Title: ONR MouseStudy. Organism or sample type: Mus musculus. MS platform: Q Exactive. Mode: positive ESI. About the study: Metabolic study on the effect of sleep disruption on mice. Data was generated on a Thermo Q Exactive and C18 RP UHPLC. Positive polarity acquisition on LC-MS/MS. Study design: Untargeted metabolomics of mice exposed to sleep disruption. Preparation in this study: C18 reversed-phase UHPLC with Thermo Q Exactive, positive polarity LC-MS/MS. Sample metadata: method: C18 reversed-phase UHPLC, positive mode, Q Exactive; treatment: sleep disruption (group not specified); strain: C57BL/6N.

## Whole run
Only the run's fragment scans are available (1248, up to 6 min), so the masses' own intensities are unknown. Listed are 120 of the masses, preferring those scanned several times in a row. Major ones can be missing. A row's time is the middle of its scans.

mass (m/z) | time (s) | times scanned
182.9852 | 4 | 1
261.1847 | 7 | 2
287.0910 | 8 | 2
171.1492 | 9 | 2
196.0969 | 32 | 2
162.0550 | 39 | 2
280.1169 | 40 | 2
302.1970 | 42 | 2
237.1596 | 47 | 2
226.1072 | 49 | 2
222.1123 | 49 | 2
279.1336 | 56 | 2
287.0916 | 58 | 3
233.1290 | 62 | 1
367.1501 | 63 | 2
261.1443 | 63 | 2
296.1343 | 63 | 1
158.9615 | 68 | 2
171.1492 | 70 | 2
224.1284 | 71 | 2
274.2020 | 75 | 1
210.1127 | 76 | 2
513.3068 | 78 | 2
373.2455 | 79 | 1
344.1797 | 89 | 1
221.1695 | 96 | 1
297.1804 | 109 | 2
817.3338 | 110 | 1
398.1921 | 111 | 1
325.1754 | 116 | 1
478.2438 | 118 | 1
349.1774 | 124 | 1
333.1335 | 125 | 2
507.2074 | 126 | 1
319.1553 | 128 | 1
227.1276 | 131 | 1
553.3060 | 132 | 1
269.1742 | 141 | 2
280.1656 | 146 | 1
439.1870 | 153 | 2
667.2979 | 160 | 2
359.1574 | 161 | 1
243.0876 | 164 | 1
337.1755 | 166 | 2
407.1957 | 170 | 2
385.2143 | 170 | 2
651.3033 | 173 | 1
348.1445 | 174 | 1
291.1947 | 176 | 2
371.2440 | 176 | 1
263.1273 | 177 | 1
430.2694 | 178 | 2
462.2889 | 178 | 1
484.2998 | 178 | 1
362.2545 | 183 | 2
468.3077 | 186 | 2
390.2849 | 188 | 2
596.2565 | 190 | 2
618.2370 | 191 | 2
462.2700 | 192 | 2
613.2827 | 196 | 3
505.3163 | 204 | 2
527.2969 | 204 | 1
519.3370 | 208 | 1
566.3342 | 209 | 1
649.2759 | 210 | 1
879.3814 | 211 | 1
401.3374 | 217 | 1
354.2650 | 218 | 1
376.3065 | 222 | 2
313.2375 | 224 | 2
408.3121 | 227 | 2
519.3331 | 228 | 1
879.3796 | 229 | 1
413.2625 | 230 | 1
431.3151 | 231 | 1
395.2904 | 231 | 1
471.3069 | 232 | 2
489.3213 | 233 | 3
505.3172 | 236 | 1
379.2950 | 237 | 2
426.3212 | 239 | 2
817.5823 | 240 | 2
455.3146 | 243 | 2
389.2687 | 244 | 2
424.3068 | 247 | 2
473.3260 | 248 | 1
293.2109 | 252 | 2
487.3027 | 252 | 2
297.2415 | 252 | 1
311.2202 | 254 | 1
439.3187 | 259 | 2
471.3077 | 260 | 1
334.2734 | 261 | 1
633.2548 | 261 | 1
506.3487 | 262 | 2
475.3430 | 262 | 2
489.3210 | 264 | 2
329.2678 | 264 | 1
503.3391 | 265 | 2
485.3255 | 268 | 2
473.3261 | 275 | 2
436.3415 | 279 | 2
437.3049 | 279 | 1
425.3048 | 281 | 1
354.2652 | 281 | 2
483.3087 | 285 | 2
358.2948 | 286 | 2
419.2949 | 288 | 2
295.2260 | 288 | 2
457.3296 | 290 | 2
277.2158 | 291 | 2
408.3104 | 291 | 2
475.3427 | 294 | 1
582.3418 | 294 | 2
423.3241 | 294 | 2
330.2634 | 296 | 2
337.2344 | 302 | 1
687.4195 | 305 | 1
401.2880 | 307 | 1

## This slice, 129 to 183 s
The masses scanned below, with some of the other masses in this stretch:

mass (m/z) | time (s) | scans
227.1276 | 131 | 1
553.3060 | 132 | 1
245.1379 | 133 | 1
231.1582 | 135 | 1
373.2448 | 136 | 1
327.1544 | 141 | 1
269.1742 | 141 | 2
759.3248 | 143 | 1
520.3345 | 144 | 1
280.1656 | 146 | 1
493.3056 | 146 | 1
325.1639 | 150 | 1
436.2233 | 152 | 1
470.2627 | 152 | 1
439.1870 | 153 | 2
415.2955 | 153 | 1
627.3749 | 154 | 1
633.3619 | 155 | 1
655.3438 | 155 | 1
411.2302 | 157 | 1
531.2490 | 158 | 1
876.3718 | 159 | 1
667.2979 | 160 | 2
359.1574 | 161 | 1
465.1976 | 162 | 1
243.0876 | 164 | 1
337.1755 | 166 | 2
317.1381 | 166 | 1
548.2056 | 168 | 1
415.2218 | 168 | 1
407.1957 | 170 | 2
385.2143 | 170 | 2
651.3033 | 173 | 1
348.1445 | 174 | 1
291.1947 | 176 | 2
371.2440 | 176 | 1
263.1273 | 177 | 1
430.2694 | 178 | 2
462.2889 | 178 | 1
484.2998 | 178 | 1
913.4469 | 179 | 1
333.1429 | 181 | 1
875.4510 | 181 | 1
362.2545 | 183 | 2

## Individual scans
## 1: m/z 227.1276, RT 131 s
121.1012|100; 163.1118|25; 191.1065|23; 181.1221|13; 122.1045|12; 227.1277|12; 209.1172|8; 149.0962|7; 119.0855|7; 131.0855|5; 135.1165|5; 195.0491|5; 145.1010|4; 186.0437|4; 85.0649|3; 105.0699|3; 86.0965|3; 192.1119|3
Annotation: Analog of 2-Methyl-3-methoxy-4-phenylbutyric acid (COC(Cc1ccccc1)C(C)C(=O)O); mass difference +18.0106, +H2O. 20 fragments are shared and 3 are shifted. Ion formula C12H19O4+. Likely change: water added: a hydrated form, or a less dehydrated ion of the same compound. The scaffold is a hypothesis.
Peak assignments: 85.0649: C5H9O+ | 105.0699: C8H9+ | 119.0855: C9H11+ | 121.1012: C9H13+ | 131.0855: C10H11+ | 135.1165: C10H15+ (C2H4O4 lost) | 145.1010: C11H13+ | 149.0962: C10H13O+ (C2H6O3 lost) | 163.1118: C11H15O+ (CH2O2 + H2O lost) | 181.1221: C11H17O2+ (CH2O2 lost) | 191.1065: C12H15O2+ (2 H2O lost) | 209.1172: C12H17O3+ (H2O lost) | 227.1277: C12H19O4+ precursor

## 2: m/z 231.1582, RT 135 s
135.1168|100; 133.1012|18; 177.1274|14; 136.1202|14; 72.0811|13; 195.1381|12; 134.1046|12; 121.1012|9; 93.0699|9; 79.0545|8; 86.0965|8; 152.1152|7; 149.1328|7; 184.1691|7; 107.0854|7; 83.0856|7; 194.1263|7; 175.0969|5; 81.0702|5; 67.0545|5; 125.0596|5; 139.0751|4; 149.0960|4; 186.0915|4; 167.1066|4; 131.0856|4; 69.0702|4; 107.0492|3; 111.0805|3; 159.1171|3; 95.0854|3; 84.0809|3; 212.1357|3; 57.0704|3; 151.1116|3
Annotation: Ion C12H23O4+, likely [M+H]+ of C12H22O4; structure open.
Peak assignments: 67.0545: C5H7+ | 79.0545: C6H7+ | 81.0702: C6H9+ | 83.0856: C6H11+ | 93.0699: C7H9+ | 107.0854: C8H11+ | 121.1012: C9H13+ | 125.0596: C7H9O2+ | 133.1012: C10H13+ | 135.1168: C10H15+ | 149.0960: C10H13O+ | 149.1328: C11H17+ | 175.0969: C8H15O4+ (C4H8 lost) | 177.1274: C12H17O+ (3 H2O lost) | 195.1381: C12H19O2+ (2 H2O lost)

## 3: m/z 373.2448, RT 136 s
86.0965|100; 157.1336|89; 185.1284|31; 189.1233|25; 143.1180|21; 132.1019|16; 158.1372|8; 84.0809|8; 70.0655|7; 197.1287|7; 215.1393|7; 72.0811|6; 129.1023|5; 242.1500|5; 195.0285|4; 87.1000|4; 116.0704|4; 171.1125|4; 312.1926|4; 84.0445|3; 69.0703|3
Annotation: Ion C17H33N4O5+, likely [M+H]+ of C17H32N4O5; structure open. Likely class: Polypeptides.
Peak assignments: 70.0655: C4H8N+ | 72.0811: C4H10N+ | 84.0809: C5H10N+ | 86.0965: C5H12N+ | 129.1023: C6H13N2O+ | 132.1019: C6H14NO2+ | 143.1180: C7H15N2O+ | 157.1336: C8H17N2O+ | 185.1284: C9H17N2O2+ | 189.1233: C8H17N2O3+ | 195.0285: C9H7O5+ | 197.1287: C10H17N2O2+ | 215.1393: C10H19N2O3+ | 242.1500: C11H20N3O3+

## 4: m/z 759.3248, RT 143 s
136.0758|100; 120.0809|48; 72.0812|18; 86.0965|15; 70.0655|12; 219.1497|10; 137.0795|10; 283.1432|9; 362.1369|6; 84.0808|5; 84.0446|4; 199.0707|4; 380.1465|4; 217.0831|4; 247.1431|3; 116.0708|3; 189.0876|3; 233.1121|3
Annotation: Small ions: 120.0809 C8H10N+, 86.0965 C5H12N+, 72.0812 C4H10N+, 70.0655 C4H8N+. Possible markers: 120.0809 (phenylalanine immonium). No confident formula. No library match.

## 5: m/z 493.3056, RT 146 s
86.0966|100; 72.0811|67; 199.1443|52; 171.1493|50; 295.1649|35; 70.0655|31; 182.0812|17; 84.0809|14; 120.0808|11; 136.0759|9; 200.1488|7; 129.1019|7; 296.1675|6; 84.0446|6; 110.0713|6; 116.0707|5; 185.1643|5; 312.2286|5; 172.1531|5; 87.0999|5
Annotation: Ion C25H41N4O6+, likely [M+H]+ of C25H40N4O6; structure open.
Peak assignments: 70.0655: C4H8N+ | 72.0811: C4H10N+ | 84.0446: C4H6NO+ | 84.0809: C5H10N+ | 86.0966: C5H12N+ | 110.0713: C5H8N3+ | 116.0707: C5H10NO2+ | 120.0808: C8H10N+ | 129.1019: C6H13N2O+ | 136.0759: C8H10NO+ | 171.1493: C9H19N2O+ | 182.0812: C9H12NO3+ | 185.1643: C10H21N2O+ | 199.1443: C10H19N2O2+ | 295.1649: C15H23N2O4+ | 312.2286: C16H30N3O3+
Ranked candidates for C25H40N4O6 [M+H]+: 13% CCC(C)C(NC(=O)C(NC(=O)C(N)C(C)C)C(C)C)C(=O)NC(Cc1ccc(O)cc1)C(=O)O (in silico) | 4% CC(C)CC(NC(=O)C(NC(=O)C(N)C(C)C)C(C)C)C(=O)NC(Cc1ccc(O)cc1)C(=O)O (in silico) | 83% something else

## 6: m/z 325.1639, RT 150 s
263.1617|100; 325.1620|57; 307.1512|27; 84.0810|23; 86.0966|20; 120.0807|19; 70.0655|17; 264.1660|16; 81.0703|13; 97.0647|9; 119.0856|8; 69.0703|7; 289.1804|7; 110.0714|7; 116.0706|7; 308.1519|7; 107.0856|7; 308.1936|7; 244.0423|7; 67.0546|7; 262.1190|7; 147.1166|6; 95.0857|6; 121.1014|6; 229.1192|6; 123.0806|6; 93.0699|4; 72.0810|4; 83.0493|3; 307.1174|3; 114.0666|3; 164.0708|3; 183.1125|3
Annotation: Small ions: 147.1166 C11H15+, 121.1014 C9H13+, 120.0807 C8H10N+, 119.0856 C9H11+, 116.0706 C5H10NO2+, 107.0856 C8H11+, 95.0857 C7H11+, 86.0966 C5H12N+, 84.0810 C5H10N+, 81.0703 C6H9+, 70.0655 C4H8N+, 69.0703 C5H9+, 67.0546 C5H7+. Possible markers: 120.0807 (phenylalanine immonium), 86.0966 (leucine or isoleucine immonium), 84.0810 (lysine or pipecolate immonium). No confident formula. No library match.

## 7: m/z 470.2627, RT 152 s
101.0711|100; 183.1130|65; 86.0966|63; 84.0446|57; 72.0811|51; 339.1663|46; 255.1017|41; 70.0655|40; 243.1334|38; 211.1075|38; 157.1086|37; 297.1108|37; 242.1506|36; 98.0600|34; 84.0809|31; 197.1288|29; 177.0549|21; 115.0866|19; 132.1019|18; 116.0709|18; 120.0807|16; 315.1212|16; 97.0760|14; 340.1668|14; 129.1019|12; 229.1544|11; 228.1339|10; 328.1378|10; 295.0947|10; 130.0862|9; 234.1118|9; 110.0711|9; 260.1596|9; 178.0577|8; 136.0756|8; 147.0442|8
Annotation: Ion formula probably C21H36N5O7+.
Peak assignments: 70.0655: C4H8N+ | 72.0811: C4H10N+ | 84.0446: C4H6NO+ | 84.0809: C5H10N+ | 86.0966: C5H12N+ | 97.0760: C5H9N2+ | 98.0600: C5H8NO+ | 101.0711: C4H9N2O+ | 110.0711: C5H8N3+ | 115.0866: C5H11N2O+ | 116.0709: C5H10NO2+ | 120.0807: C8H10N+ | 129.1019: C6H13N2O+ | 130.0862: C6H12NO2+ | 132.1019: C6H14NO2+ | 136.0756: C8H10NO+ | 147.0442: C9H7O2+ | 157.1086: C6H13N4O+ | 177.0549: C10H9O3+ | 183.1130: C9H15N2O2+ | 197.1288: C10H17N2O2+ | 211.1075: C10H15N2O3+ | 228.1339: C10H18N3O3+ | 229.1544: C11H21N2O3+ | 234.1118: C13H16NO3+ | 242.1506: C11H20N3O3+ | 243.1334: C11H19N2O4+ | 255.1017: C16H15O3+ | 260.1596: C11H22N3O4+ | 297.1108: C18H17O4+ | 315.1212: C18H19O5+ | 339.1663: C15H23N4O5+

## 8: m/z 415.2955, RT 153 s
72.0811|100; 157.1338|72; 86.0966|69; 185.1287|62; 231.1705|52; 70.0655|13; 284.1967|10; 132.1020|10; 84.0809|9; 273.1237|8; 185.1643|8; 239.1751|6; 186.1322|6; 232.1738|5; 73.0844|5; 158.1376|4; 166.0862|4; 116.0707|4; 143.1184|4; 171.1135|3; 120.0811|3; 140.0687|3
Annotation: Candidate ion formulas, none certain: C25H39N2O3+, score 0.58. If right, neutral C25H38N2O3, [M+H]+. Under C25H39N2O3+: peaks explained: 273.1237 C15H17N2O3+, 239.1751 C13H23N2O2+, 231.1705 C11H23N2O3+, 185.1643 C10H21N2O+, 185.1287 C9H17N2O2+, 166.0862 C9H12NO2+, 157.1338 C8H17N2O+, 132.1020 C6H14NO2+, 116.0707 C5H10NO2+, 86.0966 C5H12N+, 84.0809 C5H10N+, 72.0811 C4H10N+, 70.0655 C4H8N+. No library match.

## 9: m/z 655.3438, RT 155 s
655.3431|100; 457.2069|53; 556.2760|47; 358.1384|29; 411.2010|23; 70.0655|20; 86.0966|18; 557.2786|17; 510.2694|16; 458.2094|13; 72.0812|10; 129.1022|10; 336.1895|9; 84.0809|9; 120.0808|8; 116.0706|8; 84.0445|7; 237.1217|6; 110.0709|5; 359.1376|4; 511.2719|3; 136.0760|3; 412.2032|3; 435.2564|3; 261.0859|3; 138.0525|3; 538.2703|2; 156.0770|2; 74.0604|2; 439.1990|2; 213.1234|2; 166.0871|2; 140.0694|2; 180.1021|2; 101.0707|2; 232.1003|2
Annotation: Ion C31H48N6NaO8+, likely [M+Na]+ of C31H48N6O8; structure open.
Peak assignments: 70.0655: C4H8N+ | 72.0812: C4H10N+ | 74.0604: C3H8NO+ | 84.0445: C4H6NO+ | 84.0809: C5H10N+ | 86.0966: C5H12N+ | 110.0709: C5H8N3+ | 116.0706: C5H10NO2+ | 120.0808: C8H10N+ | 129.1022: C6H13N2O+ | 136.0760: C8H10NO+ | 138.0525: C5H9NNaO2+ | 156.0770: C6H10N3O2+ | 237.1217: C10H18N2NaO3+ | 655.3431: C31H48N6NaO8+ precursor

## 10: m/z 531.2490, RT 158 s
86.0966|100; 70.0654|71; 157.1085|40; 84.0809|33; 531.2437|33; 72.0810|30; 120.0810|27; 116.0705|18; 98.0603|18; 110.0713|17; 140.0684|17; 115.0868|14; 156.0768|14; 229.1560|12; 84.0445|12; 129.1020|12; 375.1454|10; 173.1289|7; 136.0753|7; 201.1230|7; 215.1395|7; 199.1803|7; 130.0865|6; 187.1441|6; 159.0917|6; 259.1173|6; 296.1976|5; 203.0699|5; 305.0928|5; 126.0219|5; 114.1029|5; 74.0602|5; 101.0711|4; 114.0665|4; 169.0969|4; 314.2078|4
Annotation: Small ions: 159.0917 C10H11N2+, 120.0810 C8H10N+, 116.0705 C5H10NO2+, 115.0868 C5H11N2O+, 98.0603 C5H8NO+, 86.0966 C5H12N+, 84.0809 C5H10N+, 84.0445 C4H6NO+, 72.0810 C4H10N+, 70.0654 C4H8N+. Possible markers: 120.0810 (phenylalanine immonium), 86.0966 (leucine or isoleucine immonium), 84.0809 (lysine or pipecolate immonium). No confident formula. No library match.

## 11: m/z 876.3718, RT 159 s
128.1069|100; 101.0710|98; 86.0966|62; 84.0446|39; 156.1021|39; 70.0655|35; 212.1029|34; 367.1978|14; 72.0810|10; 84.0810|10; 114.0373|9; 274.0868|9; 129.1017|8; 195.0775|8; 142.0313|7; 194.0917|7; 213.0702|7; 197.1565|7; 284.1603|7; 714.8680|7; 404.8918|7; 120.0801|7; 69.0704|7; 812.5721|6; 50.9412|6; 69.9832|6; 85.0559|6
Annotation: Small ions: 120.0801 C8H10N+, 101.0710 C4H9N2O+, 86.0966 C5H12N+, 84.0810 C5H10N+, 84.0446 C4H6NO+, 72.0810 C4H10N+, 70.0655 C4H8N+, 69.0704 C5H9+. Possible markers: 86.0966 (leucine or isoleucine immonium), 84.0446 (glutamate or glutamine fragment), 70.0655 (proline immonium). No confident formula. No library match.

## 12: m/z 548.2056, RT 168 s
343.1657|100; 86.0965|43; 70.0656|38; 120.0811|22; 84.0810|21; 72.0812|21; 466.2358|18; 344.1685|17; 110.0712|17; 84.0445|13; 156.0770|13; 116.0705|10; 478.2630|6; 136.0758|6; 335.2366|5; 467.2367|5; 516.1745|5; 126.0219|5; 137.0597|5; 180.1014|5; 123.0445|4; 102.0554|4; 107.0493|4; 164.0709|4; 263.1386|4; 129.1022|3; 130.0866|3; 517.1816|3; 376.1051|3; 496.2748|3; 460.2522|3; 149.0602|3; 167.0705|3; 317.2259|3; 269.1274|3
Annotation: Ion formula probably C29H30N3O8+. This scan alone may not settle the call.
Peak assignments: 70.0656: C4H8N+ | 72.0812: C4H10N+ | 84.0445: C4H6NO+ | 84.0810: C5H10N+ | 86.0965: C5H12N+ | 102.0554: C4H8NO2+ | 110.0712: C5H8N3+ | 116.0705: C5H10NO2+ | 120.0811: C8H10N+ | 123.0445: C7H7O2+ | 136.0758: C8H10NO+ | 137.0597: C8H9O2+ | 156.0770: C6H10N3O2+ | 180.1014: C10H14NO2+ | 343.1657: C19H23N2O4+ | 516.1745: C28H26N3O7+ (CH4O lost)
Ranked candidates for C29H29N3O8 [M+H]+: 9% CC(=O)NC1Cc2ccc(cc2)Oc2cc(ccc2O)CC(C(=O)O)N=C(O)C(Cc2ccc(O)cc2)N=C1O | 8% CC(=O)NC1Cc2cccc(c2)Oc2cc(ccc2O)CC(C(=O)O)NC(=O)C(Cc2ccc(O)cc2)NC1=O | 83% something else

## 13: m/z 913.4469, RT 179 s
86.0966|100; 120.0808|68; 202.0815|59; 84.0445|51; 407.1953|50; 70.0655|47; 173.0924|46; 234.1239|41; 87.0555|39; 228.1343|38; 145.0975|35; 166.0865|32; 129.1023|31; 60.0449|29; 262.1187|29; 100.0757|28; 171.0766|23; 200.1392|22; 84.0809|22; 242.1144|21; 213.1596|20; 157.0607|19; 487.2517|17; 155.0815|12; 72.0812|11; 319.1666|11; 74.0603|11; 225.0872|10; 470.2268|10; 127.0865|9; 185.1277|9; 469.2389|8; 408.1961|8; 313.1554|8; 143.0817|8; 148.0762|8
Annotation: Small ions: 157.0607 C6H9N2O3+, 120.0808 C8H10N+, 87.0555 C3H7N2O+, 86.0966 C5H12N+, 84.0809 C5H10N+, 84.0445 C4H6NO+, 74.0603 C3H8NO+, 72.0812 C4H10N+, 70.0655 C4H8N+, 60.0449 C2H6NO+. Possible markers: 120.0808 (phenylalanine immonium), 84.0809 (lysine or pipecolate immonium), 84.0445 (glutamate or glutamine fragment). No confident formula. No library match.

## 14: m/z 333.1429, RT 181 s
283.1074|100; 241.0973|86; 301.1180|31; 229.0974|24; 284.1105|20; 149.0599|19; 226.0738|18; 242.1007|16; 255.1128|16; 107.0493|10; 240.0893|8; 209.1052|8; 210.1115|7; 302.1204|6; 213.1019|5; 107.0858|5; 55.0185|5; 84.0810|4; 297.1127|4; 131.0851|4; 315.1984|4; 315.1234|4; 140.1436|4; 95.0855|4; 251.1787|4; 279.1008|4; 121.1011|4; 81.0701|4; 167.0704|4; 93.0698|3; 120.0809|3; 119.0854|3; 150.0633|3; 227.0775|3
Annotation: Ion C17H21N2O5+, likely [M+H]+ of C17H20N2O5; structure open.
Peak assignments: 55.0185: C3H3O+ | 84.0810: C5H10N+ | 95.0855: C7H11+ | 107.0493: C7H7O+ | 107.0858: C8H11+ | 131.0851: C10H11+ | 149.0599: C9H9O2+ | 210.1115: C11H16NO3+ | 213.1019: C13H13N2O+ | 226.0738: C13H10N2O2+• | 229.0974: C13H13N2O2+ | 241.0973: C14H13N2O2+ (C3H8O3 lost) | 255.1128: C15H15N2O2+ (C2H6O3 lost) | 283.1074: C16H15N2O3+ | 301.1180: C16H17N2O4+ (CH4O lost)

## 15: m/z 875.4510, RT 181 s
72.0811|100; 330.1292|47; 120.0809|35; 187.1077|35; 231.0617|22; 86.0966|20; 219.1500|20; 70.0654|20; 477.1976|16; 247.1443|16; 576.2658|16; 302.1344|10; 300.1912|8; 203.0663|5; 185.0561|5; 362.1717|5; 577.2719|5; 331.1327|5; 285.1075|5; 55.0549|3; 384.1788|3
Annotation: Ion C41H63N8O13+, likely [M+H]+ of C41H62N8O13; structure open.
Peak assignments: 70.0654: C4H8N+ | 72.0811: C4H10N+ | 86.0966: C5H12N+ | 120.0809: C8H10N+ | 187.1077: C8H15N2O3+ | 203.0663: C7H11N2O5+ | 219.1500: C13H19N2O+ | 247.1443: C14H19N2O2+ | 285.1075: C12H17N2O6+ | 300.1912: C14H26N3O4+

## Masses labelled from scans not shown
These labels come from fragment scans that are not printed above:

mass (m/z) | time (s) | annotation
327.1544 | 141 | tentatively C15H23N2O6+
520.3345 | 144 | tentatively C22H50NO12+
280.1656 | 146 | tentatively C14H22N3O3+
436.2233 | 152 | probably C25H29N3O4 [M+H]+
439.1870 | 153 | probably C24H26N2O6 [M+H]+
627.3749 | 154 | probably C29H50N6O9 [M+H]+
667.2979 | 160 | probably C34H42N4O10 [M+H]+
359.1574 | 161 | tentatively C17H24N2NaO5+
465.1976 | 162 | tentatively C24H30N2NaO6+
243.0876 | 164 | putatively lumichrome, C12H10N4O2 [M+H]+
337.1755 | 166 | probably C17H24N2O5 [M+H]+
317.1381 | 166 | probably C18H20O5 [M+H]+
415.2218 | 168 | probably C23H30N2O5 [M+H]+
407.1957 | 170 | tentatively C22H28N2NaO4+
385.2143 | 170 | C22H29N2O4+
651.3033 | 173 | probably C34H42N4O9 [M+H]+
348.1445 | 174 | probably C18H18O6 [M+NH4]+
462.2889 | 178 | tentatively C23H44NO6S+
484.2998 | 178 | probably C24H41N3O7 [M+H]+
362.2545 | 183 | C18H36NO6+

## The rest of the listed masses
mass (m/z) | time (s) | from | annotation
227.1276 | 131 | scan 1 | C12H19O4+
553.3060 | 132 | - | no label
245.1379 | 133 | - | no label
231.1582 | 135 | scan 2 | probably C12H22O4 [M+H]+
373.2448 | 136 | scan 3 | probably C17H32N4O5 [M+H]+
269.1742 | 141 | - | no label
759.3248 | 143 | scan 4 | no label
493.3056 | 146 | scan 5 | probably C25H40N4O6 [M+H]+
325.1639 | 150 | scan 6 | no label
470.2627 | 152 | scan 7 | tentatively C21H36N5O7+
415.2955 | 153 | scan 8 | no label
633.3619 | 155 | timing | probably [M+H]+ of the molecule that gives 655.3438 (C31H48N6O8)
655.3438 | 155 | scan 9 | probably C31H48N6O8 [M+Na]+
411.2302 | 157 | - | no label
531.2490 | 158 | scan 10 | no label
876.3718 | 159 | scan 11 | no label
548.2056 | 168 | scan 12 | tentatively C29H30N3O8+
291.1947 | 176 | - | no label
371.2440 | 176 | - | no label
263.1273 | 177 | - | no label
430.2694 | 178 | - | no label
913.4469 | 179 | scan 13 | no label
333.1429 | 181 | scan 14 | probably C17H20N2O5 [M+H]+
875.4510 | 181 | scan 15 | probably C41H62N8O13 [M+H]+

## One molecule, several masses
- At 155 s, 2 masses probably come from one molecule, C31H48N6O8: 655.3438 [M+Na]+ and 633.3619 [M+H]+.